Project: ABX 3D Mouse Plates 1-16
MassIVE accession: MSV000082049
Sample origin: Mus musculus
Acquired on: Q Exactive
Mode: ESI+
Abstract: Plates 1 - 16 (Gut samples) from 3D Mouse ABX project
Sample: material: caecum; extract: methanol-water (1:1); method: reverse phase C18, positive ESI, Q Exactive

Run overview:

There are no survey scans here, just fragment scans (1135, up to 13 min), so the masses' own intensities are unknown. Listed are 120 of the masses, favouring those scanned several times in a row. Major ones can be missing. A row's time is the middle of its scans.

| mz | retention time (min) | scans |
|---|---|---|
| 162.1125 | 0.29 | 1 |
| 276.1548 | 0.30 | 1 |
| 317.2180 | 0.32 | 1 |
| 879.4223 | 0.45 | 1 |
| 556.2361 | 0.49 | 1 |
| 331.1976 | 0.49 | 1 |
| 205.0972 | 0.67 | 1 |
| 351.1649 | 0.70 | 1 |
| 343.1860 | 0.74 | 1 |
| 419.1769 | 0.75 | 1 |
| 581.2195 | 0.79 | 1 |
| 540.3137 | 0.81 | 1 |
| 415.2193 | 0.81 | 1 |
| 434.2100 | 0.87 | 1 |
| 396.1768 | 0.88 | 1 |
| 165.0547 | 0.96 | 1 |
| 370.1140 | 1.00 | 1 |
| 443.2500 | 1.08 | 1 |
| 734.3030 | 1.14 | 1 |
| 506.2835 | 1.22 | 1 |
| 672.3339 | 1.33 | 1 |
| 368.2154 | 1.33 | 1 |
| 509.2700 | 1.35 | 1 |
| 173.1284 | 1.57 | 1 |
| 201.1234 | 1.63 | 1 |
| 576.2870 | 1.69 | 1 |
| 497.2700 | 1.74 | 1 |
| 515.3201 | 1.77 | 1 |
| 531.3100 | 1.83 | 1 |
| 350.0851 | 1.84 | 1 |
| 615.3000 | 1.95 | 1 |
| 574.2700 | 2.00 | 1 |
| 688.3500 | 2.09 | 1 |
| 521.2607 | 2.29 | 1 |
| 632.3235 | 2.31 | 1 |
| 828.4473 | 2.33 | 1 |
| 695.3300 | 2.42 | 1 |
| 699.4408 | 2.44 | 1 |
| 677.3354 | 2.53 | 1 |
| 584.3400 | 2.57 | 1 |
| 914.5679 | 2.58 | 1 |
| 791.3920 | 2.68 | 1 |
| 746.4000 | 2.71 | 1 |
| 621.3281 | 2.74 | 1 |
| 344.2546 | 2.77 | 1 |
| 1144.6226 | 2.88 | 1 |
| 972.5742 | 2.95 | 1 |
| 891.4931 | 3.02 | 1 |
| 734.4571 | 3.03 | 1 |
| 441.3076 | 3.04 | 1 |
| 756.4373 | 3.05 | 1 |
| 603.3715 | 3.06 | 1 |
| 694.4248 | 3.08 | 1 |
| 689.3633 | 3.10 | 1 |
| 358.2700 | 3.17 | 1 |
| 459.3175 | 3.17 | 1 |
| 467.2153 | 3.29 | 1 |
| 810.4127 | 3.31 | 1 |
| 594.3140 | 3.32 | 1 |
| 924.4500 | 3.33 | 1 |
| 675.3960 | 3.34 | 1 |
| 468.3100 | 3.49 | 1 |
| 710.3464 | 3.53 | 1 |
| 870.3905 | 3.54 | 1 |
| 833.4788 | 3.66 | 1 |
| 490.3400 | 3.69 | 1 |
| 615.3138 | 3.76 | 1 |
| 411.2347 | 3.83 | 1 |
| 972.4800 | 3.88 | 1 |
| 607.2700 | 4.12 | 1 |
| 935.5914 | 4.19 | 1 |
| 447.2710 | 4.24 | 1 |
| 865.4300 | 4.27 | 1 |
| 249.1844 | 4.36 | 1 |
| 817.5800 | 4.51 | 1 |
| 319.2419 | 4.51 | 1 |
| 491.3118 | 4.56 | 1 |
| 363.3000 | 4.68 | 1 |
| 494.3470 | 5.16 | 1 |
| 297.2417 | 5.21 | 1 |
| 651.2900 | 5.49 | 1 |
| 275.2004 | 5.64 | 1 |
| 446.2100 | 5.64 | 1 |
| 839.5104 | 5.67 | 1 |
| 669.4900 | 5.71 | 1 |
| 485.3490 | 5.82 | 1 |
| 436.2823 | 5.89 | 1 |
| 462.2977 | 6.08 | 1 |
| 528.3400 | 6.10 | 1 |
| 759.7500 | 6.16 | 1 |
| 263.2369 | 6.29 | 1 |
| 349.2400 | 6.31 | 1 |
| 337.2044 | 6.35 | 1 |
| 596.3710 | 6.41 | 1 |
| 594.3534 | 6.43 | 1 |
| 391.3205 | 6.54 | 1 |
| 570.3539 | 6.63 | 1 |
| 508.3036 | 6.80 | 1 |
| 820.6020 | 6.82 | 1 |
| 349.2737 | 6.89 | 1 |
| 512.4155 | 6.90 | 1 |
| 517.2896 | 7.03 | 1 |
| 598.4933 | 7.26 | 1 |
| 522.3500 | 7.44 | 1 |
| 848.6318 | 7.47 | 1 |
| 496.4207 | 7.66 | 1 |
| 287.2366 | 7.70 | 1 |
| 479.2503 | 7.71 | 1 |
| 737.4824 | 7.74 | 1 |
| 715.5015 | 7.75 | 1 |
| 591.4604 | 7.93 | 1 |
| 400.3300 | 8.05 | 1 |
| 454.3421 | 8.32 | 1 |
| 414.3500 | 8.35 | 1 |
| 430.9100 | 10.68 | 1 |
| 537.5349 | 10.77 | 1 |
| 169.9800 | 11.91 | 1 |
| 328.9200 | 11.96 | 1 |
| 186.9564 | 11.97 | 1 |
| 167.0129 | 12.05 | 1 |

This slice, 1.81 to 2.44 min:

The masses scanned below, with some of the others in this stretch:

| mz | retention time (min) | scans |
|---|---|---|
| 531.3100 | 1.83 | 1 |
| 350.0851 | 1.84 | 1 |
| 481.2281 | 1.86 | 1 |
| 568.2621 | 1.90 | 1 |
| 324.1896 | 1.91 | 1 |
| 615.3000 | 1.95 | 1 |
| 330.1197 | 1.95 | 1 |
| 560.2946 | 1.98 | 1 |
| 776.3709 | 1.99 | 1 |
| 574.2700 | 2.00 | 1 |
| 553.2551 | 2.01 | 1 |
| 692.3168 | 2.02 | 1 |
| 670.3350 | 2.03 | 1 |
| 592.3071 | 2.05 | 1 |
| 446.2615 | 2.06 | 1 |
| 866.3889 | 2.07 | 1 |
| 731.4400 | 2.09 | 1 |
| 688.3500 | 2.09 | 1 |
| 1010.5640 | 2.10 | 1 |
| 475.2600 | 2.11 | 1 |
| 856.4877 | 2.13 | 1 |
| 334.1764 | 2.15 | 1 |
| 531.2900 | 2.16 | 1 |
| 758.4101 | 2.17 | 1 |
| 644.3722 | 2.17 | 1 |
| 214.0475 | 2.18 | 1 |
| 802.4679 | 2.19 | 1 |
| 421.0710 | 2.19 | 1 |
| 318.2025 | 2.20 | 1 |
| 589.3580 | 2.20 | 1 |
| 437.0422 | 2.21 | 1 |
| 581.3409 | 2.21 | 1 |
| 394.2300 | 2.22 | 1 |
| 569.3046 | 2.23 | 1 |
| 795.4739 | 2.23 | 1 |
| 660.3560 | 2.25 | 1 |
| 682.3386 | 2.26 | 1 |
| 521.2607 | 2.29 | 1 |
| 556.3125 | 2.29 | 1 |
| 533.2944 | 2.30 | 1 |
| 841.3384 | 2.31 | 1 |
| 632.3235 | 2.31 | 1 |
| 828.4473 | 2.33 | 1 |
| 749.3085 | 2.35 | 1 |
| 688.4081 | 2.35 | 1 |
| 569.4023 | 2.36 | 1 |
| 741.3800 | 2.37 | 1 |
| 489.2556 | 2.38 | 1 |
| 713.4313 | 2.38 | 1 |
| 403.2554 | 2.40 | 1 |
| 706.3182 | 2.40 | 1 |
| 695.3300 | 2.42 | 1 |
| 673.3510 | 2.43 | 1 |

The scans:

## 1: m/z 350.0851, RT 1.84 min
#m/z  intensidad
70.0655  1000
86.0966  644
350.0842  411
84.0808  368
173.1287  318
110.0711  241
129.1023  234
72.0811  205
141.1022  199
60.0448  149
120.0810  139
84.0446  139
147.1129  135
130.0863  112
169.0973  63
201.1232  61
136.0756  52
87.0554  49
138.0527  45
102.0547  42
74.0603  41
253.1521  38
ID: By mass alone: 173.1287 C8H17N2O2+, 169.0973 C8H13N2O2+, 147.1129 C6H15N2O2+, 141.1022 C7H13N2O+, 136.0756 C8H10NO+, 130.0863 C6H12NO2+, 120.0810 C8H10N+, 110.0711 C5H8N3+, 86.0966 C5H12N+, 84.0808 C5H10N+, 84.0446 C4H6NO+, 72.0811 C4H10N+, 70.0655 C4H8N+, 60.0448 C2H6NO+.

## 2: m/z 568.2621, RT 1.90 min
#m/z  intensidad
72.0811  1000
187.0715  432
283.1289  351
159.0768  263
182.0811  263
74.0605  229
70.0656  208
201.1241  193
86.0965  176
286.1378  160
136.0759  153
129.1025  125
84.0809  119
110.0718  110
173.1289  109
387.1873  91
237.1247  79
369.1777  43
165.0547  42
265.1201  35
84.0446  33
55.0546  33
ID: C25H38N5O10+; most likely C25H37N5O10 as [M+H]+. No structure assigned. Likely class: Carboxylic acids and derivatives.
Peak formulas, by exact mass: 387.1873 = C16H27N4O7+ | 369.1777 = C16H25N4O6+ | 283.1289 = C13H19N2O5+ | 201.1241 = C9H17N2O3+ | 187.0715 = C7H11N2O4+ | 182.0811 = C9H12NO3+ | 173.1289 = C8H17N2O2+ | 165.0547 = C9H9O3+ | 159.0768 = C6H11N2O3+ | 136.0759 = C8H10NO+ | 110.0718 = C5H8N3+ | 86.0965 = C5H12N+ | 84.0809 = C5H10N+ | 74.0605 = C3H8NO+ | 72.0811 = C4H10N+ | 70.0656 = C4H8N+
Chance of each structure for C25H37N5O10 [M+H]+: CC(C)C(NC(=O)C(CCC(=O)O)NC(=O)CN)C(=O)NC(C(=O)NC(Cc1ccc(O)cc1)C(=O)O)C(C)O (in silico) 11% | not listed 89%

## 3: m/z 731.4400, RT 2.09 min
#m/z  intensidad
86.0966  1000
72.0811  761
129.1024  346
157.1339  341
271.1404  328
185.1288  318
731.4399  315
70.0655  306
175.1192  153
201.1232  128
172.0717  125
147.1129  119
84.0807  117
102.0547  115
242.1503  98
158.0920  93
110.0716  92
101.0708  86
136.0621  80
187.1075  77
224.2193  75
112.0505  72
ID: Best ion formula, uncertain: C31H59N10O10+.
Peak formulas, by exact mass: 731.4399 = C31H59N10O10+ (precursor) | 271.1404 = C11H19N4O4+ | 242.1503 = C11H20N3O3+ | 201.1232 = C9H17N2O3+ | 187.1075 = C8H15N2O3+ | 185.1288 = C9H17N2O2+ | 175.1192 = C6H15N4O2+ | 172.0717 = C6H10N3O3+ | 158.0920 = C6H12N3O2+ | 157.1339 = C8H17N2O+ | 147.1129 = C6H15N2O2+ | 136.0621 = C5H6N5+ | 112.0505 = C4H6N3O+ | 110.0716 = C5H8N3+ | 102.0547 = C4H8NO2+ | 101.0708 = C4H9N2O+ | 86.0966 = C5H12N+ | 84.0807 = C5H10N+ | 72.0811 = C4H10N+ | 70.0655 = C4H8N+

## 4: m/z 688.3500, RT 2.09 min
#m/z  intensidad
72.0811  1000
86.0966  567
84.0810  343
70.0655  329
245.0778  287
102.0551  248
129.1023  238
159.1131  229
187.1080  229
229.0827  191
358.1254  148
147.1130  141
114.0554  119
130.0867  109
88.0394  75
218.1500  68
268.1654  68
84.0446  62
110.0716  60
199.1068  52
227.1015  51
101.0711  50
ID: Best ion formula, uncertain: C29H50N7O12+.
Peak formulas, by exact mass: 268.1654 = C13H22N3O3+ | 218.1500 = C9H20N3O3+ | 187.1080 = C8H15N2O3+ | 159.1131 = C7H15N2O2+ | 147.1130 = C6H15N2O2+ | 130.0867 = C6H12NO2+ | 114.0554 = C5H8NO2+ | 110.0716 = C5H8N3+ | 102.0551 = C4H8NO2+ | 101.0711 = C4H9N2O+ | 88.0394 = C3H6NO2+ | 86.0966 = C5H12N+ | 84.0810 = C5H10N+ | 84.0446 = C4H6NO+ | 72.0811 = C4H10N+ | 70.0655 = C4H8N+

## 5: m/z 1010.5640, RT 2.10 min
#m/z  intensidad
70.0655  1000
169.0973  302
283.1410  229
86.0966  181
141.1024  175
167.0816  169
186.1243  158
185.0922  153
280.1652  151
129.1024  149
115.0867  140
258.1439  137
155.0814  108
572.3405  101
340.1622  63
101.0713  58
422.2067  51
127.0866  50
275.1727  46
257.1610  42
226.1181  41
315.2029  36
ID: C44H76N13O14+; most likely C44H75N13O14 as [M+H]+. No structure assigned.
Peak formulas, by exact mass: 280.1652 = C14H22N3O3+ | 258.1439 = C9H18N6O3+• | 257.1610 = C11H21N4O3+ | 226.1181 = C10H16N3O3+ | 186.1243 = C8H16N3O2+ | 185.0922 = C8H13N2O3+ | 169.0973 = C8H13N2O2+ | 167.0816 = C8H11N2O2+ | 155.0814 = C7H11N2O2+ | 141.1024 = C7H13N2O+ | 127.0866 = C6H11N2O+ | 115.0867 = C5H11N2O+ | 101.0713 = C4H9N2O+ | 86.0966 = C5H12N+ | 70.0655 = C4H8N+

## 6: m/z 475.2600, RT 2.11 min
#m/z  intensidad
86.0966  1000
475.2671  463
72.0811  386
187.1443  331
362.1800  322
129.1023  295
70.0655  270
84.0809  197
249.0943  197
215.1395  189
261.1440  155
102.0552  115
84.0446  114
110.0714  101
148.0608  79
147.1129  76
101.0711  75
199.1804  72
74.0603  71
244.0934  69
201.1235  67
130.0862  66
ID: By mass alone: 148.0608 C5H10NO4+, 147.1129 C6H15N2O2+, 130.0862 C6H12NO2+, 110.0714 C5H8N3+, 102.0552 C4H8NO2+, 101.0711 C4H9N2O+, 86.0966 C5H12N+, 84.0809 C5H10N+, 84.0446 C4H6NO+, 74.0603 C3H8NO+, 72.0811 C4H10N+, 70.0655 C4H8N+.

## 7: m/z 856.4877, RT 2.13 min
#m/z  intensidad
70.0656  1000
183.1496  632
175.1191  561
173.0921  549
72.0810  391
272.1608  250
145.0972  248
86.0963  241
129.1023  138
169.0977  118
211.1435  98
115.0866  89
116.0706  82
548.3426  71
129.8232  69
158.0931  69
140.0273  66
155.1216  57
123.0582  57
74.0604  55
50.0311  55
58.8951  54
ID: C37H66N11O12+; most likely C37H65N11O12 as [M+H]+. No structure assigned.
Peak formulas, by exact mass: 272.1608 = C12H22N3O4+ | 211.1435 = C11H19N2O2+ | 183.1496 = C10H19N2O+ | 175.1191 = C6H15N4O2+ | 173.0921 = C7H13N2O3+ | 169.0977 = C8H13N2O2+ | 158.0931 = C6H12N3O2+ | 145.0972 = C6H13N2O2+ | 116.0706 = C5H10NO2+ | 115.0866 = C5H11N2O+ | 86.0963 = C5H12N+ | 74.0604 = C3H8NO+ | 72.0810 = C4H10N+ | 70.0656 = C4H8N+

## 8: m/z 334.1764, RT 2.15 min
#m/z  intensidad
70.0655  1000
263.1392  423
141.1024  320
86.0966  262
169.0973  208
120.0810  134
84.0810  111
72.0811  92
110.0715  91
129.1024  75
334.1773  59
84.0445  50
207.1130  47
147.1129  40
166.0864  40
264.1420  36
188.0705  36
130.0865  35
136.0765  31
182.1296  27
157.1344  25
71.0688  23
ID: Tentatively Ala-Pro-Phe, CC(N)C(=O)N1CCCC1C(=O)NC(Cc1ccccc1)C(=O)O or a related isomer (C17H23N3O4, [M+H]+). Likely class: Polypeptides.
Peak formulas, by exact mass: 334.1773 = C17H24N3O4+ (precursor) | 263.1392 = C14H19N2O3+ | 207.1130 = C11H15N2O2+ | 169.0973 = C8H13N2O2+ | 166.0864 = C9H12NO2+ | 147.1129 = C6H15N2O2+ | 141.1024 = C7H13N2O+ | 120.0810 = C8H10N+ | 110.0715 = C5H8N3+ | 86.0966 = C5H12N+ | 84.0810 = C5H10N+ | 84.0445 = C4H6NO+ | 72.0811 = C4H10N+ | 70.0655 = C4H8N+

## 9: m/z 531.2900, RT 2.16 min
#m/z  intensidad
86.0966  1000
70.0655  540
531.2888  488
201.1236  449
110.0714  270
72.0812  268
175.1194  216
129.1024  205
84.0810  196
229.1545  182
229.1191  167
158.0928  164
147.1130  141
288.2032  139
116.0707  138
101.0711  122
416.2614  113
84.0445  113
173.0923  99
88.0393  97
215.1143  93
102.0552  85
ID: Best ion formula, uncertain: C21H39N8O8+.
Peak formulas, by exact mass: 531.2888 = C21H39N8O8+ (precursor) | 416.2614 = C17H34N7O5+ | 288.2032 = C12H26N5O3+ | 229.1545 = C11H21N2O3+ | 215.1143 = C8H15N4O3+ | 201.1236 = C9H17N2O3+ | 175.1194 = C6H15N4O2+ | 173.0923 = C7H13N2O3+ | 158.0928 = C6H12N3O2+ | 147.1130 = C6H15N2O2+ | 116.0707 = C5H10NO2+ | 110.0714 = C5H8N3+ | 102.0552 = C4H8NO2+ | 101.0711 = C4H9N2O+ | 88.0393 = C3H6NO2+ | 86.0966 = C5H12N+ | 84.0810 = C5H10N+ | 84.0445 = C4H6NO+ | 72.0812 = C4H10N+ | 70.0655 = C4H8N+

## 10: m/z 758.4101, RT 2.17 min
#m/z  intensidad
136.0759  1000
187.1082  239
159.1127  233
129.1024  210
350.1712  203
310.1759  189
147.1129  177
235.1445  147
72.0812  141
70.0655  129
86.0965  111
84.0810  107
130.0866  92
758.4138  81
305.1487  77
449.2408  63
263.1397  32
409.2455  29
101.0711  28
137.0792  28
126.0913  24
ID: By mass alone: 159.1127 C7H15N2O2+, 147.1129 C6H15N2O2+, 136.0759 C8H10NO+, 130.0866 C6H12NO2+, 86.0965 C5H12N+, 84.0810 C5H10N+, 72.0812 C4H10N+, 70.0655 C4H8N+.

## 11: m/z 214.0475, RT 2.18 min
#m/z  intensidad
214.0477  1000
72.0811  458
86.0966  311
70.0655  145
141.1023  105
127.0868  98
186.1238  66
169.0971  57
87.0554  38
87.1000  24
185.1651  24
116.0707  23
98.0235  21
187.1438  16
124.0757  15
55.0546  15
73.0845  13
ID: Ion formula C10H9NNaO3+; adduct and structure open. Another ion of the same compound would help confirm this.

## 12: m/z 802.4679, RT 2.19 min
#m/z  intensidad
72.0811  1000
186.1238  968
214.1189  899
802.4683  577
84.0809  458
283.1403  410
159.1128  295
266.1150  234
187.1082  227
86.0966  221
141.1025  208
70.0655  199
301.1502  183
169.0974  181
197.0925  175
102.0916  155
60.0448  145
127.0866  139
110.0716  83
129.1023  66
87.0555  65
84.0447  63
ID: By mass alone: 169.0974 C8H13N2O2+, 159.1128 C7H15N2O2+, 141.1025 C7H13N2O+, 127.0866 C6H11N2O+, 110.0716 C5H8N3+, 102.0916 C5H12NO+, 87.0555 C3H7N2O+, 86.0966 C5H12N+, 84.0809 C5H10N+, 84.0447 C4H6NO+, 72.0811 C4H10N+, 70.0655 C4H8N+, 60.0448 C2H6NO+.

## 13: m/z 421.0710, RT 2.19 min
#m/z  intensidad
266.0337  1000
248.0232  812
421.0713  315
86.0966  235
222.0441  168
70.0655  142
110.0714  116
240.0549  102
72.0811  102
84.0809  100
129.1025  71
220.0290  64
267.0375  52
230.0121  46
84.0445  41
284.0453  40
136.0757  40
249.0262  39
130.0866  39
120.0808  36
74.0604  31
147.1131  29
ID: By mass alone: 110.0714 C5H8N3+, 86.0966 C5H12N+, 84.0809 C5H10N+, 72.0811 C4H10N+, 70.0655 C4H8N+.

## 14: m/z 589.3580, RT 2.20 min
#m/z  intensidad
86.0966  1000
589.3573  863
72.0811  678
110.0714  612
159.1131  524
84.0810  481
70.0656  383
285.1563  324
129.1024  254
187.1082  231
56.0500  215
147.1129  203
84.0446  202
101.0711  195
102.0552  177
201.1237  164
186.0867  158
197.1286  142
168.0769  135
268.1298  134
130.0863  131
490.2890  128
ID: By mass alone: 168.0769 C7H10N3O2+, 159.1131 C7H15N2O2+, 147.1129 C6H15N2O2+, 130.0863 C6H12NO2+, 110.0714 C5H8N3+, 102.0552 C4H8NO2+, 101.0711 C4H9N2O+, 86.0966 C5H12N+, 84.0810 C5H10N+, 84.0446 C4H6NO+, 72.0811 C4H10N+, 70.0656 C4H8N+, 56.0500 C3H6N+.

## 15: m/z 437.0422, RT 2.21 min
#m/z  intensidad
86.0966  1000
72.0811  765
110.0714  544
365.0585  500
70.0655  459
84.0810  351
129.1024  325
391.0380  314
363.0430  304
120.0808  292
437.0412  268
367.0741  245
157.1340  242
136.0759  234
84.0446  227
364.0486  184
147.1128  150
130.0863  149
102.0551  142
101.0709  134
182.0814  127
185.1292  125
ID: Precursor loses CH2O2 to 391.0380, C2H2O3 to 363.0430. By mass alone: 157.1340 C8H17N2O+, 147.1128 C6H15N2O2+, 136.0759 C8H10NO+, 130.0863 C6H12NO2+, 120.0808 C8H10N+, 110.0714 C5H8N3+, 102.0551 C4H8NO2+, 101.0709 C4H9N2O+, 86.0966 C5H12N+, 84.0810 C5H10N+, 84.0446 C4H6NO+, 72.0811 C4H10N+, 70.0655 C4H8N+.

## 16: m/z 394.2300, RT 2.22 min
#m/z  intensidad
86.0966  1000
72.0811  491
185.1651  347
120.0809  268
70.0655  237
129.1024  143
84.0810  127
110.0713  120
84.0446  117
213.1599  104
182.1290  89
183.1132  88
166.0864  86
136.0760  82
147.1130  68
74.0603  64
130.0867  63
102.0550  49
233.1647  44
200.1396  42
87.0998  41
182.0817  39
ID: By mass alone: 147.1130 C6H15N2O2+, 136.0760 C8H10NO+, 130.0867 C6H12NO2+, 120.0809 C8H10N+, 110.0713 C5H8N3+, 86.0966 C5H12N+, 84.0810 C5H10N+, 84.0446 C4H6NO+, 74.0603 C3H8NO+, 72.0811 C4H10N+, 70.0655 C4H8N+. Formula candidates: C15H32N5O7+, score 0.23.

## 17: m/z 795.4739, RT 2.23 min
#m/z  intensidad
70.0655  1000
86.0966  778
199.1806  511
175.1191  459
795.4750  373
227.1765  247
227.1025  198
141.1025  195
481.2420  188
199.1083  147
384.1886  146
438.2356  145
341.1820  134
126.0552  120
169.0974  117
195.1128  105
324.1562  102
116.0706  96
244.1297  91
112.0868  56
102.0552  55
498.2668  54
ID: By mass alone: 169.0974 C8H13N2O2+, 141.1025 C7H13N2O+, 126.0552 C6H8NO2+, 116.0706 C5H10NO2+, 112.0868 C5H10N3+, 102.0552 C4H8NO2+, 86.0966 C5H12N+, 70.0655 C4H8N+.

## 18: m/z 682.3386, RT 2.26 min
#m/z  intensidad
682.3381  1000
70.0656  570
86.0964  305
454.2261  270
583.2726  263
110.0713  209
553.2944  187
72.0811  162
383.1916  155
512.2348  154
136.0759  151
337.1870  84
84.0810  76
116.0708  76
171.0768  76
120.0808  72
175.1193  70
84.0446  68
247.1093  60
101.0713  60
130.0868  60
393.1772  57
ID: C28H49N7NaO11+; most likely C28H49N7O11 as [M+Na]+. No structure assigned. Likely class: Carboxylic acids and derivatives. Another ion of the same compound would help confirm this.
Peak formulas, by exact mass: 682.3381 = C28H49N7NaO11+ (precursor) | 553.2944 = C23H42N6NaO8+ | 247.1093 = C16H16NaO+ | 175.1193 = C6H15N4O2+ | 171.0768 = C7H11N2O3+ | 136.0759 = C8H10NO+ | 130.0868 = C6H12NO2+ | 120.0808 = C8H10N+ | 116.0708 = C5H10NO2+ | 110.0713 = C5H8N3+ | 101.0713 = C4H9N2O+ | 86.0964 = C5H12N+ | 84.0810 = C5H10N+ | 84.0446 = C4H6NO+ | 72.0811 = C4H10N+ | 70.0656 = C4H8N+

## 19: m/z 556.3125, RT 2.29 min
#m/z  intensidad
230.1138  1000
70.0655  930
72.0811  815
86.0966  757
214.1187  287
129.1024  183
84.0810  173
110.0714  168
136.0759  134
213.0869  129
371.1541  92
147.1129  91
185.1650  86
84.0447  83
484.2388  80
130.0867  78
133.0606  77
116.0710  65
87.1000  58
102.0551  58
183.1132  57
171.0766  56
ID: By mass alone: 171.0766 C7H11N2O3+, 147.1129 C6H15N2O2+, 136.0759 C8H10NO+, 130.0867 C6H12NO2+, 116.0710 C5H10NO2+, 110.0714 C5H8N3+, 102.0551 C4H8NO2+, 86.0966 C5H12N+, 84.0810 C5H10N+, 84.0447 C4H6NO+, 72.0811 C4H10N+, 70.0655 C4H8N+. Formula candidates: C29H42N5O6+, score 0.27.

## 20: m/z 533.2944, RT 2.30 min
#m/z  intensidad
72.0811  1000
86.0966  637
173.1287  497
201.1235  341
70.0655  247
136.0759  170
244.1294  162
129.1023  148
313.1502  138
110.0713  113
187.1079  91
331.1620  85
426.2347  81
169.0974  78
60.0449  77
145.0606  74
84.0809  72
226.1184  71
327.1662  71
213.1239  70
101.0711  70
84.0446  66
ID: Best ion formula, uncertain: C22H41N6O9+.
Peak formulas, by exact mass: 426.2347 = C19H32N5O6+ | 331.1620 = C13H23N4O6+ | 244.1294 = C10H18N3O4+ | 226.1184 = C10H16N3O3+ | 213.1239 = C10H17N2O3+ | 201.1235 = C9H17N2O3+ | 187.1079 = C8H15N2O3+ | 173.1287 = C8H17N2O2+ | 169.0974 = C8H13N2O2+ | 145.0606 = C5H9N2O3+ | 136.0759 = C8H10NO+ | 110.0713 = C5H8N3+ | 101.0711 = C4H9N2O+ | 86.0966 = C5H12N+ | 84.0809 = C5H10N+ | 84.0446 = C4H6NO+ | 72.0811 = C4H10N+ | 70.0655 = C4H8N+ | 60.0449 = C2H6NO+

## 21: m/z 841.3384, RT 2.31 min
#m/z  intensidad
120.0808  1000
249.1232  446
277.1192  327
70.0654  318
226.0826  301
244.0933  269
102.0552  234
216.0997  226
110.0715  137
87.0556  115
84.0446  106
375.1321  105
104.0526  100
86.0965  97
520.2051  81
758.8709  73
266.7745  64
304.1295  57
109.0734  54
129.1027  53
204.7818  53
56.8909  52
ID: By mass alone: 120.0808 C8H10N+, 110.0715 C5H8N3+, 102.0552 C4H8NO2+, 87.0556 C3H7N2O+, 86.0965 C5H12N+, 84.0446 C4H6NO+, 70.0654 C4H8N+.

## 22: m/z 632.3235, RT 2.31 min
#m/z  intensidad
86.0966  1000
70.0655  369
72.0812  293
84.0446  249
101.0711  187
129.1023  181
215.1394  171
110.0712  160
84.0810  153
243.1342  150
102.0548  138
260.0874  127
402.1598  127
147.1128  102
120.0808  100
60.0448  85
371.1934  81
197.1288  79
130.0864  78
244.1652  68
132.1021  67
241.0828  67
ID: Best ion formula, uncertain: C26H46N7O11+. This scan alone may not settle the call.
Peak formulas, by exact mass: 371.1934 = C16H27N4O6+ | 260.0874 = C9H14N3O6+ | 244.1652 = C11H22N3O3+ | 243.1342 = C11H19N2O4+ | 215.1394 = C10H19N2O3+ | 197.1288 = C10H17N2O2+ | 147.1128 = C6H15N2O2+ | 132.1021 = C6H14NO2+ | 130.0864 = C6H12NO2+ | 120.0808 = C8H10N+ | 110.0712 = C5H8N3+ | 102.0548 = C4H8NO2+ | 101.0711 = C4H9N2O+ | 86.0966 = C5H12N+ | 84.0810 = C5H10N+ | 84.0446 = C4H6NO+ | 72.0812 = C4H10N+ | 70.0655 = C4H8N+ | 60.0448 = C2H6NO+

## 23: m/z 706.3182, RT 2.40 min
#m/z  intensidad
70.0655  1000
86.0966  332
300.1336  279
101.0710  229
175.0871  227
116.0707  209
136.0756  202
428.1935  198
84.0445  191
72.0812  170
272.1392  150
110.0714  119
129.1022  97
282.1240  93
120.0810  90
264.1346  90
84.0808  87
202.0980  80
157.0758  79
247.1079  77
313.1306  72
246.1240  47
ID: C35H44N7O9+; most likely C35H43N7O9 as [M+H]+. No structure assigned. Likely class: Polypeptides.
Peak formulas, by exact mass: 313.1306 = C16H17N4O3+ | 300.1336 = C16H18N3O3+ | 282.1240 = C16H16N3O2+ | 272.1392 = C15H18N3O2+ | 264.1346 = C13H18N3O3+ | 247.1079 = C13H15N2O3+ | 246.1240 = C13H16N3O2+ | 202.0980 = C11H12N3O+ | 175.0871 = C10H11N2O+ | 157.0758 = C10H9N2+ | 136.0756 = C8H10NO+ | 120.0810 = C8H10N+ | 116.0707 = C5H10NO2+ | 110.0714 = C5H8N3+ | 101.0710 = C4H9N2O+ | 86.0966 = C5H12N+ | 84.0808 = C5H10N+ | 84.0445 = C4H6NO+ | 72.0812 = C4H10N+ | 70.0655 = C4H8N+
Chance of each structure for C35H43N7O9 [M+H]+: NC(=O)CCC(NC(=O)C(Cc1c[nH]c2ccc(O)cc12)NC(=O)C1CCCN1)C(=O)NC(Cc1ccc(O)cc1)C(=O)N1CCCC1C(=O)O (in silico) 23% | not listed 77%

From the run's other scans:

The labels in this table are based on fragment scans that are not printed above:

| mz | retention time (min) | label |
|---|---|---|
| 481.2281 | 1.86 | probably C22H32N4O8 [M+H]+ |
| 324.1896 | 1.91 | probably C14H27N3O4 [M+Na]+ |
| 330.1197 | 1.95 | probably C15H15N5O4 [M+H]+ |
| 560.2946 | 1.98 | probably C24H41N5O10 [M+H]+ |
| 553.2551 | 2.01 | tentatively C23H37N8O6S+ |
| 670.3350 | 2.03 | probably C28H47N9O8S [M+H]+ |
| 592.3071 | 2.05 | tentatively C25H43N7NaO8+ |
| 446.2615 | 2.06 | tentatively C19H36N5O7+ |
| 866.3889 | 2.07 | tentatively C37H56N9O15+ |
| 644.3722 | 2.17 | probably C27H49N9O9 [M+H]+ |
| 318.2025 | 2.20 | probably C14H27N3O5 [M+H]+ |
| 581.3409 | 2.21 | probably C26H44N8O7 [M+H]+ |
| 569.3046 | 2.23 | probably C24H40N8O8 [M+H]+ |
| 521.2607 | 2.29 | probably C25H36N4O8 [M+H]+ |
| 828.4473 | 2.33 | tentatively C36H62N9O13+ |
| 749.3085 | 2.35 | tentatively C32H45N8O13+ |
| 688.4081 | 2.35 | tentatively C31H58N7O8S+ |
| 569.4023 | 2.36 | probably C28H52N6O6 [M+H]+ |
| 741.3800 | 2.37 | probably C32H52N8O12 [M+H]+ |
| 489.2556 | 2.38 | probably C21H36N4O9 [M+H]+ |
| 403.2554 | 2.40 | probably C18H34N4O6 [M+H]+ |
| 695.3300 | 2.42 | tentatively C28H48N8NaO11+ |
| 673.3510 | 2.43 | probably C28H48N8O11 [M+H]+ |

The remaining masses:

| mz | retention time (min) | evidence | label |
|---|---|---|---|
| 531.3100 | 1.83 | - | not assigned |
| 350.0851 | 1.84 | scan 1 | not assigned |
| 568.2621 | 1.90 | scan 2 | probably C25H37N5O10 [M+H]+ |
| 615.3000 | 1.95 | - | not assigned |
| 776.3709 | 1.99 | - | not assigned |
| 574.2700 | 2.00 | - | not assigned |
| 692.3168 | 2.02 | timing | probably [M+Na]+ of the molecule that gives 670.3350 (C28H47N9O8S) |
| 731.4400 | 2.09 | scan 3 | tentatively C31H59N10O10+ |
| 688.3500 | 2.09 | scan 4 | tentatively C29H50N7O12+ |
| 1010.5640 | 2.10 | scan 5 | probably C44H75N13O14 [M+H]+ |
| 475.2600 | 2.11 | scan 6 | not assigned |
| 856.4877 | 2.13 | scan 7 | probably C37H65N11O12 [M+H]+ |
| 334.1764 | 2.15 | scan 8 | tentatively Ala-Pro-Phe or an isomer, C17H23N3O4 [M+H]+ |
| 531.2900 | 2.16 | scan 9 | tentatively C21H39N8O8+ |
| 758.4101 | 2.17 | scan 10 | not assigned |
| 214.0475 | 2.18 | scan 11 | probably C10H9NNaO3+ |
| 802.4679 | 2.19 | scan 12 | not assigned |
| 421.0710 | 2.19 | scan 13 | not assigned |
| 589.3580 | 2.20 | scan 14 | not assigned |
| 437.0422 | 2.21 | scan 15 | not assigned |
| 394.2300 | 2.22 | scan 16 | not assigned |
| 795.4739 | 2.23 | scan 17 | not assigned |
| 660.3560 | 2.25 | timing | probably [M+H]+ of the molecule that gives 682.3386 (C28H49N7O11) |
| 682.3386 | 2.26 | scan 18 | probably C28H49N7O11 [M+Na]+ |
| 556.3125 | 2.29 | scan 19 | not assigned |
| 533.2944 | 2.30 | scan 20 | tentatively C22H41N6O9+ |
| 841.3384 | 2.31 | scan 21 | not assigned |
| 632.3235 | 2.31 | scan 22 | tentatively C26H46N7O11+ |
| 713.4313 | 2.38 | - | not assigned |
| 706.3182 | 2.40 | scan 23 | probably C35H43N7O9 [M+H]+ |

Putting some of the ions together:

- At 2.03 min, 2 masses probably come from one molecule, C28H47N9O8S: 670.3350 [M+H]+ and 692.3168 [M+Na]+.
- At 2.26 min, 2 masses probably come from one molecule, C28H49N7O11: 682.3386 [M+Na]+ and 660.3560 [M+H]+.